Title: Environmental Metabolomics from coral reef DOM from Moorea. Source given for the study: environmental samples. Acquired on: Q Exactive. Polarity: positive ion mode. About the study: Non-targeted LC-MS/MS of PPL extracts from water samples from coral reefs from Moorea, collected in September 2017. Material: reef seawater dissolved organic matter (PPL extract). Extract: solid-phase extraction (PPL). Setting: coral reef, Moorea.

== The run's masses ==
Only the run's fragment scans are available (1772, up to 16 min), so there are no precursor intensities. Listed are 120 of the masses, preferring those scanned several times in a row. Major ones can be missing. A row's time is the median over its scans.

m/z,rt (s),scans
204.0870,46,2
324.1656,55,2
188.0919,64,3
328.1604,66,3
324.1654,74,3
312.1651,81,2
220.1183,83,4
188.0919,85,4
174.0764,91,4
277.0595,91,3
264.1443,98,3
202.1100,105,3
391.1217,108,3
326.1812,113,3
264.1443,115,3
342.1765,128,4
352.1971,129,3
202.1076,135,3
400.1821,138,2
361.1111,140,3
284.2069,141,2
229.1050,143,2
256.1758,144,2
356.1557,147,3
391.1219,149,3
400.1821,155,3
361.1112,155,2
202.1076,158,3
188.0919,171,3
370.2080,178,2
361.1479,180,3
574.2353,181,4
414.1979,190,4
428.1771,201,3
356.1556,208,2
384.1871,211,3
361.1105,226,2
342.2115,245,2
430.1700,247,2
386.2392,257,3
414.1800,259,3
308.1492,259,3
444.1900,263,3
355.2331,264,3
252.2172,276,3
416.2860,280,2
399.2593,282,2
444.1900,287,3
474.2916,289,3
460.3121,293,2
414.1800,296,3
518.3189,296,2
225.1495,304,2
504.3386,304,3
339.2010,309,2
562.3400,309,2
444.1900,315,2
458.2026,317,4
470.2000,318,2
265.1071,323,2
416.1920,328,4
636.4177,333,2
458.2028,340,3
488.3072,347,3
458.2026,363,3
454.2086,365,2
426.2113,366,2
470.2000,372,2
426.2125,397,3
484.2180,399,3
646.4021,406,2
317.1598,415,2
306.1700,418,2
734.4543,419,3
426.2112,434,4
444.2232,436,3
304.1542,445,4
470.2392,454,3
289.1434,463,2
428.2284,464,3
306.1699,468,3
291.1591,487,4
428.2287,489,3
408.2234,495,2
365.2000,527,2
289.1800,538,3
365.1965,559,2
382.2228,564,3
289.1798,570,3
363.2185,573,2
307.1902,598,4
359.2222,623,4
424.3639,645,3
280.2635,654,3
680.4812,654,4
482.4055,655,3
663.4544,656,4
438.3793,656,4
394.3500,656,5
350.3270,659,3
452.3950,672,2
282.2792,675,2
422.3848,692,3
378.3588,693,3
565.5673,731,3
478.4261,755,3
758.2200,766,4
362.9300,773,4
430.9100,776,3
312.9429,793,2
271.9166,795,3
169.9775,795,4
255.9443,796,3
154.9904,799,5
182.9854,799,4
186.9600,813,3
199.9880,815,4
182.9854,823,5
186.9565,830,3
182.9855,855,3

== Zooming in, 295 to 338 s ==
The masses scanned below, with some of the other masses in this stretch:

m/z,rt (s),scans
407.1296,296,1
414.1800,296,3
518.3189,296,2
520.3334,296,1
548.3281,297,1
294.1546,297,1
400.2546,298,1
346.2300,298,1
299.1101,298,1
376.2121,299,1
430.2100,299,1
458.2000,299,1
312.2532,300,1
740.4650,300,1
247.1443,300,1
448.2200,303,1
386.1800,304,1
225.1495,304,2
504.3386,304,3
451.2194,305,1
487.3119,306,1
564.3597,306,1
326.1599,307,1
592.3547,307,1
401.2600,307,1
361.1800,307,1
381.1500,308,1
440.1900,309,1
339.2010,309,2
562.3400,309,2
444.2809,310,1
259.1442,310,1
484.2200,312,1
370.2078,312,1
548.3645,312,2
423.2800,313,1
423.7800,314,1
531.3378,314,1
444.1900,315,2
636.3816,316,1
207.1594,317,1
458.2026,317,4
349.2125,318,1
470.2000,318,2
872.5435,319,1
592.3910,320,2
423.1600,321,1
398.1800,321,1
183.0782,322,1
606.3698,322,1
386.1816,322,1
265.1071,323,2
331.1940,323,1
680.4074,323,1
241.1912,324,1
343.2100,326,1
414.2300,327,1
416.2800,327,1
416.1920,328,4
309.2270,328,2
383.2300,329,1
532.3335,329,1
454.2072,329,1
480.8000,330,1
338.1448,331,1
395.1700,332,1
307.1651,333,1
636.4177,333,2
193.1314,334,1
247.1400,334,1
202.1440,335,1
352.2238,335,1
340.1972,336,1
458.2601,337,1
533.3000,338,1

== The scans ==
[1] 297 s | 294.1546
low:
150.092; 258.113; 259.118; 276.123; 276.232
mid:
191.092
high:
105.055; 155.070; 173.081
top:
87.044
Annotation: [M+NH4]+ of C12H20O7; best candidate, uncertain: 3R-[3R-(3R-Hydroxybutyryloxy)-butyryloxy)buteric acid, CC(O)CC(=O)OC(C)CC(=O)OC(C)CC(=O)O. Estimated probability 0.70.
Peak formulas, by exact mass:
m/z 259.118 C12H19O6+ (loss of H2O + NH3)
m/z 191.092 C8H15O5+ (loss of C4H9NO2)
m/z 173.081 C8H13O4+ (loss of C4H11NO3)
m/z 155.070 C8H11O3+
m/z 105.055 C4H9O3+ (loss of C8H15NO4)
m/z 87.044 C4H7O2+
Candidates for C12H20O7 [M+NH4]+, with the chance of each:
3R-[3R-(3R-Hydroxybutyryloxy)-butyryloxy)buteric acid, CC(O)CC(=O)OC(C)CC(=O)OC(C)CC(=O)O: 0.70
not listed: 0.30

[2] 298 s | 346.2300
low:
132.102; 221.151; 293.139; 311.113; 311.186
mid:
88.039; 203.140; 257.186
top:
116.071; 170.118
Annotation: By mass alone: 132.102 C6H14NO2+, 116.071 C5H10NO2+, 88.039 C3H6NO2+.

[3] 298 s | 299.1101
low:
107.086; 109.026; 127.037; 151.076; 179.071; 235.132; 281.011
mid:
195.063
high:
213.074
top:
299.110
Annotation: Appears at about the same time as scan 1, and the two masses fit one molecule, C12H20O7, as [M+NH4]+ there and [M+Na]+ here. So this ion is probably C12H20NaO7+.
Peak formulas, by exact mass:
m/z 299.110 C12H20NaO7+ precursor
m/z 213.074 C8H14NaO5+ (loss of C4H6O2)
m/z 195.063 C8H12NaO4+ (loss of C4H8O3)
m/z 127.037 C4H8NaO3+ (loss of C8H12O4)
Candidates for C12H20O7 [M+Na]+, with the chance of each:
3R-[3R-(3R-Hydroxybutyryloxy)-butyryloxy)buteric acid, CC(O)CC(=O)OC(C)CC(=O)OC(C)CC(=O)O: 0.49
not listed: 0.51

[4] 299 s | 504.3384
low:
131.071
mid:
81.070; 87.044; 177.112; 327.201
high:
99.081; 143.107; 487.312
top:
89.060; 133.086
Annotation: Likely formula C22H46O11 ([M+NH4]+, ion C22H50NO11+). Estimated probability 0.99.
Peak formulas, by exact mass:
m/z 487.312 C22H47O11+ (loss of NH3)
m/z 327.201 C14H31O8+ (loss of C8H19NO3)
m/z 177.112 C8H17O4+
m/z 143.107 C8H15O2+
m/z 133.086 C6H13O3+
m/z 131.071 C6H11O3+
m/z 99.081 C6H11O+
m/z 89.060 C4H9O2+
m/z 87.044 C4H7O2+
m/z 81.070 C6H9+

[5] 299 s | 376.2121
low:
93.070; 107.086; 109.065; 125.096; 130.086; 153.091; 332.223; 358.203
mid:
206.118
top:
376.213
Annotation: Ion formula C21H30NO5+; adduct and structure open. Estimated probability 1.00.
Peak formulas, by exact mass:
m/z 376.213 C21H30NO5+ precursor
m/z 358.203 C21H28NO4+ (loss of H2O)
m/z 332.223 C20H30NO3+ (loss of CO2)
m/z 206.118 C12H16NO2+ (loss of C9H14O3)
m/z 153.091 C9H13O2+
m/z 130.086 C6H12NO2+
m/z 125.096 C8H13O+
m/z 109.065 C7H9O+
m/z 107.086 C8H11+
m/z 93.070 C7H9+

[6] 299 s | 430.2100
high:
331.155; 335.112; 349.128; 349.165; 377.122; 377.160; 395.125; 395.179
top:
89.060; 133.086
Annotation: Likely formula C20H28O9 ([M+NH4]+, ion C20H32NO9+). Estimated probability 0.97.
Peak formulas, by exact mass:
m/z 377.160 C20H25O7+ (loss of 2 H2O + NH3)
m/z 349.165 C19H25O6+
m/z 349.128 C18H21O7+
m/z 335.112 C17H19O7+
m/z 331.155 C19H23O5+
m/z 133.086 C6H13O3+
m/z 89.060 C4H9O2+

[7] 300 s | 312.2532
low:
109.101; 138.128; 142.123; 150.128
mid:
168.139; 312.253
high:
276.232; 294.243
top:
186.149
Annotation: Likely formula C18H33NO3 ([M+H]+, ion C18H34NO3+). Estimated probability 0.87.
Peak formulas, by exact mass:
m/z 312.253 C18H34NO3+ precursor
m/z 294.243 C18H32NO2+ (loss of H2O)
m/z 276.232 C18H30NO+ (loss of 2 H2O)
m/z 186.149 C10H20NO2+ (loss of C8H14O)
m/z 168.139 C10H18NO+ (loss of C8H16O2)
m/z 138.128 C9H16N+ (loss of C9H18O3)

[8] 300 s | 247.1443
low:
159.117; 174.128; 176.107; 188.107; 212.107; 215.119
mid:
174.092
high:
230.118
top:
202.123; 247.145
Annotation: Ion formula C14H19N2O2+; adduct and structure open. Estimated probability 1.00.
Peak formulas, by exact mass:
m/z 247.145 C14H19N2O2+ precursor
m/z 230.118 C14H16NO2+ (loss of NH3)
m/z 215.119 C13H15N2O+ (loss of CH4O)
m/z 212.107 C14H14NO+ (loss of H2O + NH3)
m/z 202.123 C13H16NO+ (loss of CH3NO)
m/z 188.107 C12H14NO+ (loss of C2H5NO)
m/z 176.107 C11H14NO+ (loss of C3H5NO)
m/z 174.128 C12H16N+ (loss of C2H3NO2)
m/z 174.092 C11H12NO+ (loss of C3H7NO)
m/z 159.117 C12H15+ (loss of C2H4N2O2)

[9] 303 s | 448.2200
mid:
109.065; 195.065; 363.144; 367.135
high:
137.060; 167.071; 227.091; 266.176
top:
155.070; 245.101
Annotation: By mass alone: 167.071 C9H11O3+, 155.070 C8H11O3+, 137.060 C8H9O2+, 109.065 C7H9O+.

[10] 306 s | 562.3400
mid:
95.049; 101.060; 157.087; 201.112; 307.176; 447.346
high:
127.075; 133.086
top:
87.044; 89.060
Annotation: By mass alone: 157.087 C8H13O3+, 133.086 C6H13O3+, 127.075 C7H11O2+, 101.060 C5H9O2+, 95.049 C6H7O+, 89.060 C4H9O2+, 87.044 C4H7O2+. Possible markers: 133.086 (polyethylene glycol unit), 89.060 (polyethylene glycol unit). Candidate ion formulas, none certain: C31H48NO8+, score 0.22.

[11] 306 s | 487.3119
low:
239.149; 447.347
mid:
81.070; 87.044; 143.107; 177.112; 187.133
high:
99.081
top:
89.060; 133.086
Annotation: Comes out with scan 4, and the two masses fit one molecule, C22H46O11, as [M+NH4]+ there and [M+H]+ here. The ion is then C22H47O11+.
Peak formulas, by exact mass:
m/z 239.149 C10H23O6+
m/z 187.133 C10H19O3+
m/z 177.112 C8H17O4+
m/z 143.107 C8H15O2+
m/z 133.086 C6H13O3+
m/z 99.081 C6H11O+
m/z 89.060 C4H9O2+
m/z 87.044 C4H7O2+
m/z 81.070 C6H9+

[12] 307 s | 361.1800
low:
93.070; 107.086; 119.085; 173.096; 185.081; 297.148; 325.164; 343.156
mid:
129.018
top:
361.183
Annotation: By mass alone: 129.018 C5H5O4+, 119.085 C9H11+, 107.086 C8H11+, 93.070 C7H9+.

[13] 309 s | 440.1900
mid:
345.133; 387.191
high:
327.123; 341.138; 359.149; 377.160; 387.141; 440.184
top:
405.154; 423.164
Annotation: Likely formula C21H26O9 ([M+NH4]+, ion C21H30NO9+). Estimated probability 0.95.
Peak formulas, by exact mass:
m/z 423.164 C21H27O9+ (loss of NH3)
m/z 405.154 C21H25O8+ (loss of H2O + NH3)
m/z 377.160 C20H25O7+ (loss of CH5NO2)
m/z 359.149 C20H23O6+
m/z 345.133 C19H21O6+
m/z 341.138 C20H21O5+
m/z 327.123 C19H19O5+

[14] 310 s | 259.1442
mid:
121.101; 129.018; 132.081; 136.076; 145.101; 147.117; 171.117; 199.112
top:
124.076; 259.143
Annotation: Candidate ion formulas, none certain: C15H19N2O2+, score 0.69. Under C15H19N2O2+: peaks explained: 199.112 C14H15O+, 171.117 C13H15+, 147.117 C11H15+, 145.101 C11H13+, 136.076 C8H10NO+, 132.081 C9H10N+, 124.076 C7H10NO+, 121.101 C9H13+.

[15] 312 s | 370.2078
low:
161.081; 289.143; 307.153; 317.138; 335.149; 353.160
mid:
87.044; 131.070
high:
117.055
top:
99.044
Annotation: Likely formula C15H28O9 ([M+NH4]+, ion C15H32NO9+). Estimated probability 0.97.
Peak formulas, by exact mass:
m/z 161.081 C7H13O4+
m/z 131.070 C6H11O3+
m/z 117.055 C5H9O3+
m/z 99.044 C5H7O2+
m/z 87.044 C4H7O2+
Candidates for C15H28O9 [M+NH4]+, with the chance of each:
COC(=O)CCOCCOCCOCCOCCOCCC(=O)O: 0.10
COC(=O)CCOCCOCCOCCOCCOCC(=O)OC: 0.04
not listed: 0.86

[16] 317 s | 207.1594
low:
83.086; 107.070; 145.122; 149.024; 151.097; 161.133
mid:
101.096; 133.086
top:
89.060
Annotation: [M+H]+ of C10H22O4: Triethylene glycol monobutyl ether, CCCCOCCOCCOCCO. Estimated probability 0.98. Likely class: Organooxygen compounds.
Peak formulas, by exact mass:
m/z 151.097 C6H15O4+ from *OCCOCCOCCO
m/z 133.086 C6H13O3+ from *CCOCCOCCO
m/z 101.096 C6H13O+ from *CCOCCCC
m/z 89.060 C4H9O2+ from *CCOCCO
m/z 83.086 C6H11+
Candidates for C10H22O4 [M+H]+, with the chance of each:
Triethylene glycol monobutyl ether, CCCCOCCOCCOCCO: 0.98
not listed: 0.02

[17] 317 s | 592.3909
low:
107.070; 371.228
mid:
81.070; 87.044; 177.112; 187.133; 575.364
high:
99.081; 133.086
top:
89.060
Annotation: Likely formula C26H54O13 ([M+NH4]+, ion C26H58NO13+). Estimated probability 0.99.
Peak formulas, by exact mass:
m/z 575.364 C26H55O13+ (loss of NH3)
m/z 371.228 C16H35O9+
m/z 187.133 C10H19O3+
m/z 177.112 C8H17O4+
m/z 133.086 C6H13O3+
m/z 107.070 C4H11O3+
m/z 99.081 C6H11O+
m/z 89.060 C4H9O2+
m/z 87.044 C4H7O2+
m/z 81.070 C6H9+

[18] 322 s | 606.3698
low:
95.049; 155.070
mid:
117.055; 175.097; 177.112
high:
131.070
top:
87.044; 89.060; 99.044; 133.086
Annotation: Likely formula C26H52O14 ([M+NH4]+, ion C26H56NO14+). Estimated probability 0.99.
Peak formulas, by exact mass:
m/z 177.112 C8H17O4+
m/z 175.097 C8H15O4+
m/z 155.070 C8H11O3+
m/z 133.086 C6H13O3+
m/z 131.070 C6H11O3+
m/z 117.055 C5H9O3+
m/z 99.044 C5H7O2+
m/z 95.049 C6H7O+
m/z 89.060 C4H9O2+
m/z 87.044 C4H7O2+
Candidates for C26H52O14 [M+NH4]+, with the chance of each:
COC(=O)CCOCCOCCOCCOCCOCCOCCOCCOCCOCCOCCOCCO: 0.47
not listed: 0.53

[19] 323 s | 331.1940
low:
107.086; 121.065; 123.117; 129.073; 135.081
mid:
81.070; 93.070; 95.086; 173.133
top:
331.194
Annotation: Candidate ion formulas, none certain: C17H31O4S+, score 0.68. Top candidate: [M+H]+ of C17H30O4S. Under C17H31O4S+: assigned ions: 173.133 C13H17+, 135.081 C9H11O+, 129.073 C7H13S+, 123.117 C9H15+, 121.065 C8H9O+, 107.086 C8H11+, 95.086 C7H11+, 93.070 C7H9+, 81.070 C6H9+.

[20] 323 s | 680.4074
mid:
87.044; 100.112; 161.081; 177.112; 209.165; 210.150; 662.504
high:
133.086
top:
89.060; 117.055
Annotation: Best ion formula, uncertain: C29H62NO16+. Estimated probability 0.82.
Peak formulas, by exact mass:
m/z 210.150 C12H20NO2+
m/z 177.112 C8H17O4+
m/z 161.081 C7H13O4+
m/z 133.086 C6H13O3+
m/z 117.055 C5H9O3+
m/z 89.060 C4H9O2+
m/z 87.044 C4H7O2+

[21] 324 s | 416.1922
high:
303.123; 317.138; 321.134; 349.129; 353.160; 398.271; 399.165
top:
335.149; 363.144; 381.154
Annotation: Ion formula C19H30NO9+; adduct and structure open. Estimated probability 1.00.
Peak formulas, by exact mass:
m/z 399.165 C19H27O9+ (loss of NH3)
m/z 381.154 C19H25O8+ (loss of H2O + NH3)
m/z 363.144 C19H23O7+ (loss of 2 H2O + NH3)
m/z 353.160 C18H25O7+ (loss of CH5NO2)
m/z 349.129 C18H21O7+
m/z 335.149 C18H23O6+
m/z 321.134 C17H21O6+
m/z 317.138 C18H21O5+
m/z 303.123 C17H19O5+

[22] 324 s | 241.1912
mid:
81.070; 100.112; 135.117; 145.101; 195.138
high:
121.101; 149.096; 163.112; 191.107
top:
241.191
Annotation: Ion formula C13H25N2O2+; adduct and structure open. This scan alone may not settle the call. Estimated probability 0.98.
Peak formulas, by exact mass:
m/z 241.191 C13H25N2O2+ precursor
m/z 195.138 C12H19O2+ (loss of CH6N2)
m/z 163.112 C11H15O+
m/z 149.096 C10H13O+
m/z 145.101 C11H13+
m/z 135.117 C10H15+ (loss of C3H10N2O2)
m/z 121.101 C9H13+ (loss of C4H12N2O2)
m/z 100.112 C6H14N+ (loss of C7H11NO2)
m/z 81.070 C6H9+ (loss of C7H16N2O2)

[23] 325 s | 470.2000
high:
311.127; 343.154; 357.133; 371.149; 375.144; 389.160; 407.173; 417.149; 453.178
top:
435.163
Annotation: Likely formula C22H28O10 ([M+NH4]+, ion C22H32NO10+). Estimated probability 0.93.
Peak formulas, by exact mass:
m/z 389.160 C21H25O7+
m/z 375.144 C20H23O7+
m/z 371.149 C21H23O6+
m/z 357.133 C20H21O6+
m/z 343.154 C20H23O5+
m/z 311.127 C19H19O4+

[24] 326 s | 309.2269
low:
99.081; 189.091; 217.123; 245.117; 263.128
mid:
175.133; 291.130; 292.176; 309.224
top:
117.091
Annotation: Likely formula C15H32O6 ([M+H]+, ion C15H33O6+). Estimated probability 0.99.
Peak formulas, by exact mass:
m/z 309.224 C15H33O6+ precursor
m/z 175.133 C9H19O3+ (loss of C6H14O3)
m/z 117.091 C6H13O2+ (loss of C9H20O4)
m/z 99.081 C6H11O+

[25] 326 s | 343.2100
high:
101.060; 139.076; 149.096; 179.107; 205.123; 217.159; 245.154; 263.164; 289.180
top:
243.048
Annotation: Likely formula C18H30O6 ([M+H]+, ion C18H31O6+). Estimated probability 0.89.
Peak formulas, by exact mass:
m/z 289.180 C18H25O3+ (loss of 3 H2O)
m/z 263.164 C16H23O3+
m/z 245.154 C16H21O2+
m/z 217.159 C15H21O+
m/z 179.107 C11H15O2+ (loss of C7H16O4)
m/z 149.096 C10H13O+ (loss of C8H18O5)
m/z 139.076 C8H11O2+
m/z 101.060 C5H9O2+

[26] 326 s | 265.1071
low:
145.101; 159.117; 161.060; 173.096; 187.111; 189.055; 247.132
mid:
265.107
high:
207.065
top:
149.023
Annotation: Ion formula C14H17O5+; adduct and structure open. Estimated probability 1.00.
Peak formulas, by exact mass:
m/z 265.107 C14H17O5+ precursor
m/z 207.065 C11H11O4+ (loss of C3H6O)
m/z 161.060 C10H9O2+ (loss of C4H8O3)
m/z 149.023 C8H5O3+ (loss of C6H12O2)

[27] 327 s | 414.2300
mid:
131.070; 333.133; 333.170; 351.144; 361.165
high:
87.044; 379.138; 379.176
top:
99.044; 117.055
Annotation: By mass alone: 131.070 C6H11O3+, 117.055 C5H9O3+, 99.044 C5H7O2+, 87.044 C4H7O2+.

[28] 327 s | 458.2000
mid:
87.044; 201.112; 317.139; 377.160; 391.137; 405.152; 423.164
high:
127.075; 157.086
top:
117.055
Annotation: Likely formula C21H28O10 ([M+NH4]+, ion C21H32NO10+). Estimated probability 0.94.
Peak formulas, by exact mass:
m/z 423.164 C21H27O9+ (loss of H2O + NH3)
m/z 377.160 C20H25O7+
m/z 317.139 C18H21O5+
m/z 201.112 C10H17O4+
m/z 157.086 C8H13O3+
m/z 127.075 C7H11O2+
m/z 117.055 C5H9O3+
m/z 87.044 C4H7O2+

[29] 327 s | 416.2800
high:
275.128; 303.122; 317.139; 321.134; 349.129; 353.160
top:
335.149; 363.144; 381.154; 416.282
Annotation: Best ion formula, uncertain: C25H38NO4+.

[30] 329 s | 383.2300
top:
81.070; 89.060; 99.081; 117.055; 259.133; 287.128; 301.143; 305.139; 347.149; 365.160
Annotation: Best ion formula, uncertain: C18H31N4O5+. The call may need more than this one scan. Estimated probability 0.62.
Peak formulas, by exact mass:
m/z 301.143 C16H19N3O3+•
m/z 287.128 C15H17N3O3+•
m/z 259.133 C16H19O3+
m/z 117.055 C5H9O3+
m/z 99.081 C6H11O+
m/z 81.070 C6H9+

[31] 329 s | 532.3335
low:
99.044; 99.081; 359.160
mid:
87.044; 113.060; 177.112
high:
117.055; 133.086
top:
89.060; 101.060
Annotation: Likely formula C23H46O12 ([M+NH4]+, ion C23H50NO12+). Estimated probability 0.92.
Peak formulas, by exact mass:
m/z 177.112 C8H17O4+
m/z 133.086 C6H13O3+
m/z 117.055 C5H9O3+
m/z 113.060 C6H9O2+
m/z 101.060 C5H9O2+
m/z 99.081 C6H11O+
m/z 99.044 C5H7O2+
m/z 89.060 C4H9O2+
m/z 87.044 C4H7O2+
Candidates for C23H46O12 [M+NH4]+, with the chance of each:
COC(=O)CCCOCCOCCOCCOCCOCCOCCOCCOCCOCCO (in silico): 0.04
CCOC(=O)CCOCCOCCOCCOCCOCCOCCOCCOCCOCCO: 0.04
OCCOCCOCCOCCOCCOCCOCCOCCOCCOCCOCC1CO1: 0.03
not listed: 0.89

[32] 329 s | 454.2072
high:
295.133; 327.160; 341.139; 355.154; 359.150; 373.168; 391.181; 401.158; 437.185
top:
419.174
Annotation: Likely formula C22H28O9 ([M+NH4]+, ion C22H32NO9+). Estimated probability 0.94.
Peak formulas, by exact mass:
m/z 401.158 C22H25O7+ (loss of 2 H2O + NH3)
m/z 359.150 C20H23O6+
m/z 355.154 C21H23O5+
m/z 341.139 C20H21O5+
m/z 327.160 C20H23O4+
m/z 295.133 C19H19O3+

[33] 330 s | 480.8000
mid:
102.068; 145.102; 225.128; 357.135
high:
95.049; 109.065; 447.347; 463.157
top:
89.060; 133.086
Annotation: By mass alone: 145.102 C11H13+, 133.086 C6H13O3+, 109.065 C7H9O+, 95.049 C6H7O+, 89.060 C4H9O2+. Possible markers: 133.086 (polyethylene glycol unit), 89.060 (polyethylene glycol unit).

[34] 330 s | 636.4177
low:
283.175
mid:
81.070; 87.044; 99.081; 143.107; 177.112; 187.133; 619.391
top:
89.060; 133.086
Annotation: Likely formula C28H58O14 ([M+NH4]+, ion C28H62NO14+). Estimated probability 0.99.
Peak formulas, by exact mass:
m/z 619.391 C28H59O14+ (loss of NH3)
m/z 283.175 C12H27O7+
m/z 187.133 C10H19O3+
m/z 177.112 C8H17O4+
m/z 143.107 C8H15O2+
m/z 133.086 C6H13O3+
m/z 99.081 C6H11O+
m/z 89.060 C4H9O2+
m/z 87.044 C4H7O2+
m/z 81.070 C6H9+

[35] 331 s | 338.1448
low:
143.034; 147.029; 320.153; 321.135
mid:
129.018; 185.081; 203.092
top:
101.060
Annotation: The ion is best explained as C13H24NO9+.
Peak formulas, by exact mass:
m/z 203.092 C9H15O5+ (loss of C4H9NO4)
m/z 185.081 C9H13O4+ (loss of C4H11NO5)
m/z 129.018 C5H5O4+
m/z 101.060 C5H9O2+

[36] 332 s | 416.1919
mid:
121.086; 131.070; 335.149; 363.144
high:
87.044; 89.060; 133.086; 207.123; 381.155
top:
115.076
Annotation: Likely formula C19H26O9 ([M+NH4]+, ion C19H30NO9+). Estimated probability 0.99.
Peak formulas, by exact mass:
m/z 381.155 C19H25O8+ (loss of H2O + NH3)
m/z 363.144 C19H23O7+ (loss of 2 H2O + NH3)
m/z 335.149 C18H23O6+
m/z 207.123 C9H19O5+
m/z 133.086 C6H13O3+
m/z 131.070 C6H11O3+
m/z 121.086 C5H13O3+
m/z 115.076 C6H11O2+
m/z 89.060 C4H9O2+
m/z 87.044 C4H7O2+

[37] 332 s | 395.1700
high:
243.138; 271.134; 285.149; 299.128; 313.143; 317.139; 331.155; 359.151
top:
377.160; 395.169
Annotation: Ion formula C20H27O8+; adduct and structure open. Estimated probability 1.00.
Peak formulas, by exact mass:
m/z 395.169 C20H27O8+ precursor
m/z 377.160 C20H25O7+ (loss of H2O)
m/z 331.155 C19H23O5+ (loss of CH2O2 + H2O)
m/z 317.139 C18H21O5+ (loss of C2H6O3)
m/z 313.143 C19H21O4+
m/z 299.128 C18H19O4+
m/z 285.149 C18H21O3+ (loss of C2H6O5)
m/z 271.134 C17H19O3+ (loss of C3H8O5)
m/z 243.138 C16H19O2+ (loss of C4H8O6)

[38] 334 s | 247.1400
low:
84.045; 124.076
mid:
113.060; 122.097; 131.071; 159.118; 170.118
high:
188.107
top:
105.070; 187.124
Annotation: By mass alone: 170.118 C9H16NO2+, 124.076 C7H10NO+, 122.097 C8H12N+, 113.060 C6H9O2+, 105.070 C8H9+, 84.045 C4H6NO+.

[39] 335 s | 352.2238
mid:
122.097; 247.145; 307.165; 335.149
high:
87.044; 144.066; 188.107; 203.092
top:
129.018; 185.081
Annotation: Losses from the precursor: C2H7N to 307.165. By mass alone: 144.066 C6H10NO3+, 129.018 C5H5O4+, 122.097 C8H12N+, 87.044 C4H7O2+. Candidate ion formulas, none certain: C18H30N3O4+, score 0.32.

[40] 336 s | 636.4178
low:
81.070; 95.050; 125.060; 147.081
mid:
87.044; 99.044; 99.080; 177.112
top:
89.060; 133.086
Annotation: Likely formula C28H58O14 ([M+NH4]+, ion C28H62NO14+). Estimated probability 0.93.
Peak formulas, by exact mass:
m/z 177.112 C8H17O4+
m/z 147.081 C10H11O+
m/z 133.086 C6H13O3+
m/z 125.060 C7H9O2+
m/z 99.080 C6H11O+
m/z 99.044 C5H7O2+
m/z 95.050 C6H7O+
m/z 89.060 C4H9O2+
m/z 87.044 C4H7O2+
m/z 81.070 C6H9+

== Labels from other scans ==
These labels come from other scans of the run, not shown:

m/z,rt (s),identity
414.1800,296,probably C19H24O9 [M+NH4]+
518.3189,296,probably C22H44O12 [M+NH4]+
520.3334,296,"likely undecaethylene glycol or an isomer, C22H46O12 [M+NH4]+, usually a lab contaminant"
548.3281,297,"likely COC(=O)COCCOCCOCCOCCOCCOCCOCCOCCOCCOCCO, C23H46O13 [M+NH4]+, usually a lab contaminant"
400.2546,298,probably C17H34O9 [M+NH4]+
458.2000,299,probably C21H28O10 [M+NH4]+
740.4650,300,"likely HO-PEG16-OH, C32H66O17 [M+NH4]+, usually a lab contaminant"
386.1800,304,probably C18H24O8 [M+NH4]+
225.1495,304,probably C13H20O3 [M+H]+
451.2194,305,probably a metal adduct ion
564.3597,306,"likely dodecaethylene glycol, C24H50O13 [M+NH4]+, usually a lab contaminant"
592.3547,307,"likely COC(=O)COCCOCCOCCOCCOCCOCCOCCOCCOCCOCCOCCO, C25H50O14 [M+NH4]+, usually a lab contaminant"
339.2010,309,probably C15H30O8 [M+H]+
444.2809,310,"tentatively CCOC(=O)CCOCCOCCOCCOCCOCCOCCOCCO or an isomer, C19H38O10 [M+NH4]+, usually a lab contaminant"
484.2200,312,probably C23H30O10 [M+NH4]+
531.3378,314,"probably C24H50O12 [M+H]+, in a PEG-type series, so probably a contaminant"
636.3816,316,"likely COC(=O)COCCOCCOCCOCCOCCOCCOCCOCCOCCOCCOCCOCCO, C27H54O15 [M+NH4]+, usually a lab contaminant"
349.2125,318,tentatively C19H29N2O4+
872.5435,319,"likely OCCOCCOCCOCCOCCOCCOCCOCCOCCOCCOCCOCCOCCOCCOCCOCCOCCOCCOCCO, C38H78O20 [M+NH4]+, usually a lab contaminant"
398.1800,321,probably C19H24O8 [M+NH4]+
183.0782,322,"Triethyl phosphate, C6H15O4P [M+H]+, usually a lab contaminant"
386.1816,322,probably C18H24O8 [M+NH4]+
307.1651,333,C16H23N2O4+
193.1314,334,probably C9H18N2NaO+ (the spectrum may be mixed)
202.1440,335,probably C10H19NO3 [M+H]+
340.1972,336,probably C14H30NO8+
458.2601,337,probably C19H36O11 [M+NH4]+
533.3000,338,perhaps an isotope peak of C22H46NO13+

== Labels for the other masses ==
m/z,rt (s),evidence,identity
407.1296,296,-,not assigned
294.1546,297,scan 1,"tentatively 3R-[3R-(3R-Hydroxybutyryloxy)-butyryloxy)buteric acid, C12H20O7 [M+NH4]+"
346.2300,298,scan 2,not assigned
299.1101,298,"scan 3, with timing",probably [M+Na]+ of the molecule that gives 294.1546 (C12H20O7)
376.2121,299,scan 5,C21H30NO5+
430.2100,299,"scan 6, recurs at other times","probably C20H28O9 [M+NH4]+ (perhaps background, or a peak's tail)"
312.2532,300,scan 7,probably C18H33NO3 [M+H]+
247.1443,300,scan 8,C14H19N2O2+
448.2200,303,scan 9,not assigned
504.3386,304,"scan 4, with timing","probably [M+NH4]+ of the molecule that gives 487.3119 (C22H46O11), in a PEG-type series, so probably a contaminant"
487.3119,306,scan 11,"probably C22H46O11 [M+H]+, in a PEG-type series, so probably a contaminant"
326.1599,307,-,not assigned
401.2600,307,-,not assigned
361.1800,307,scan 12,not assigned
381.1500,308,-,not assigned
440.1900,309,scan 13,probably C21H26O9 [M+NH4]+
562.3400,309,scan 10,not assigned
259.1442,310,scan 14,not assigned
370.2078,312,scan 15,probably C15H28O9 [M+NH4]+
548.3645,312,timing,"probably [M+NH4]+ of the molecule that gives 531.3378 (C24H50O12), in a PEG-type series, so probably a contaminant"
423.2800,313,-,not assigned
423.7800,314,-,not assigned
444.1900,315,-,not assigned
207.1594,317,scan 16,"Triethylene glycol monobutyl ether, C10H22O4 [M+H]+, usually a lab contaminant"
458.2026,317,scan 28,probably C21H28O10 [M+NH4]+
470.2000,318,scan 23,probably C22H28O10 [M+NH4]+
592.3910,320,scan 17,"probably C26H54O13 [M+NH4]+, in a PEG-type series, so probably a contaminant"
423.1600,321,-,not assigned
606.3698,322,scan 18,probably C26H52O14 [M+NH4]+
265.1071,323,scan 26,C14H17O5+
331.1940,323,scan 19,not assigned
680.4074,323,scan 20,"tentatively C29H62NO16+, in a PEG-type series, so probably a contaminant"
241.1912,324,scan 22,probably C13H25N2O2+
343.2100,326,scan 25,probably C18H30O6 [M+H]+
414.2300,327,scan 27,not assigned
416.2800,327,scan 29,tentatively C25H38NO4+
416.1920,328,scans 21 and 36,probably C19H26O9 [M+NH4]+
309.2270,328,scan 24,probably C15H32O6 [M+H]+
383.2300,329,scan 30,tentatively C18H31N4O5+
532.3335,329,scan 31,"probably C23H46O12 [M+NH4]+, in a PEG-type series, so probably a contaminant"
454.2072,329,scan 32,probably C22H28O9 [M+NH4]+
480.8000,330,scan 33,not assigned
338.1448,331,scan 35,C13H24NO9+
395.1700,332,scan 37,C20H27O8+
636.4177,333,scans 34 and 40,"probably C28H58O14 [M+NH4]+, in a PEG-type series, so probably a contaminant"
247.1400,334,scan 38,not assigned
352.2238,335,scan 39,not assigned

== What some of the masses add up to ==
- At 297 s, 2 masses probably come from one molecule, tentatively 3R-[3R-(3R-Hydroxybutyryloxy)-butyryloxy)buteric acid (C12H20O7): 294.1546 [M+NH4]+ and 299.1101 [M+Na]+.
- At 306 s, 2 masses probably come from one molecule, C22H46O11, in a PEG-type series, so probably a contaminant: 487.3119 [M+H]+ and 504.3386 [M+NH4]+.
- At 314 s, 2 masses probably come from one molecule, C24H50O12, in a PEG-type series, so probably a contaminant: 531.3378 [M+H]+ and 548.3645 [M+NH4]+.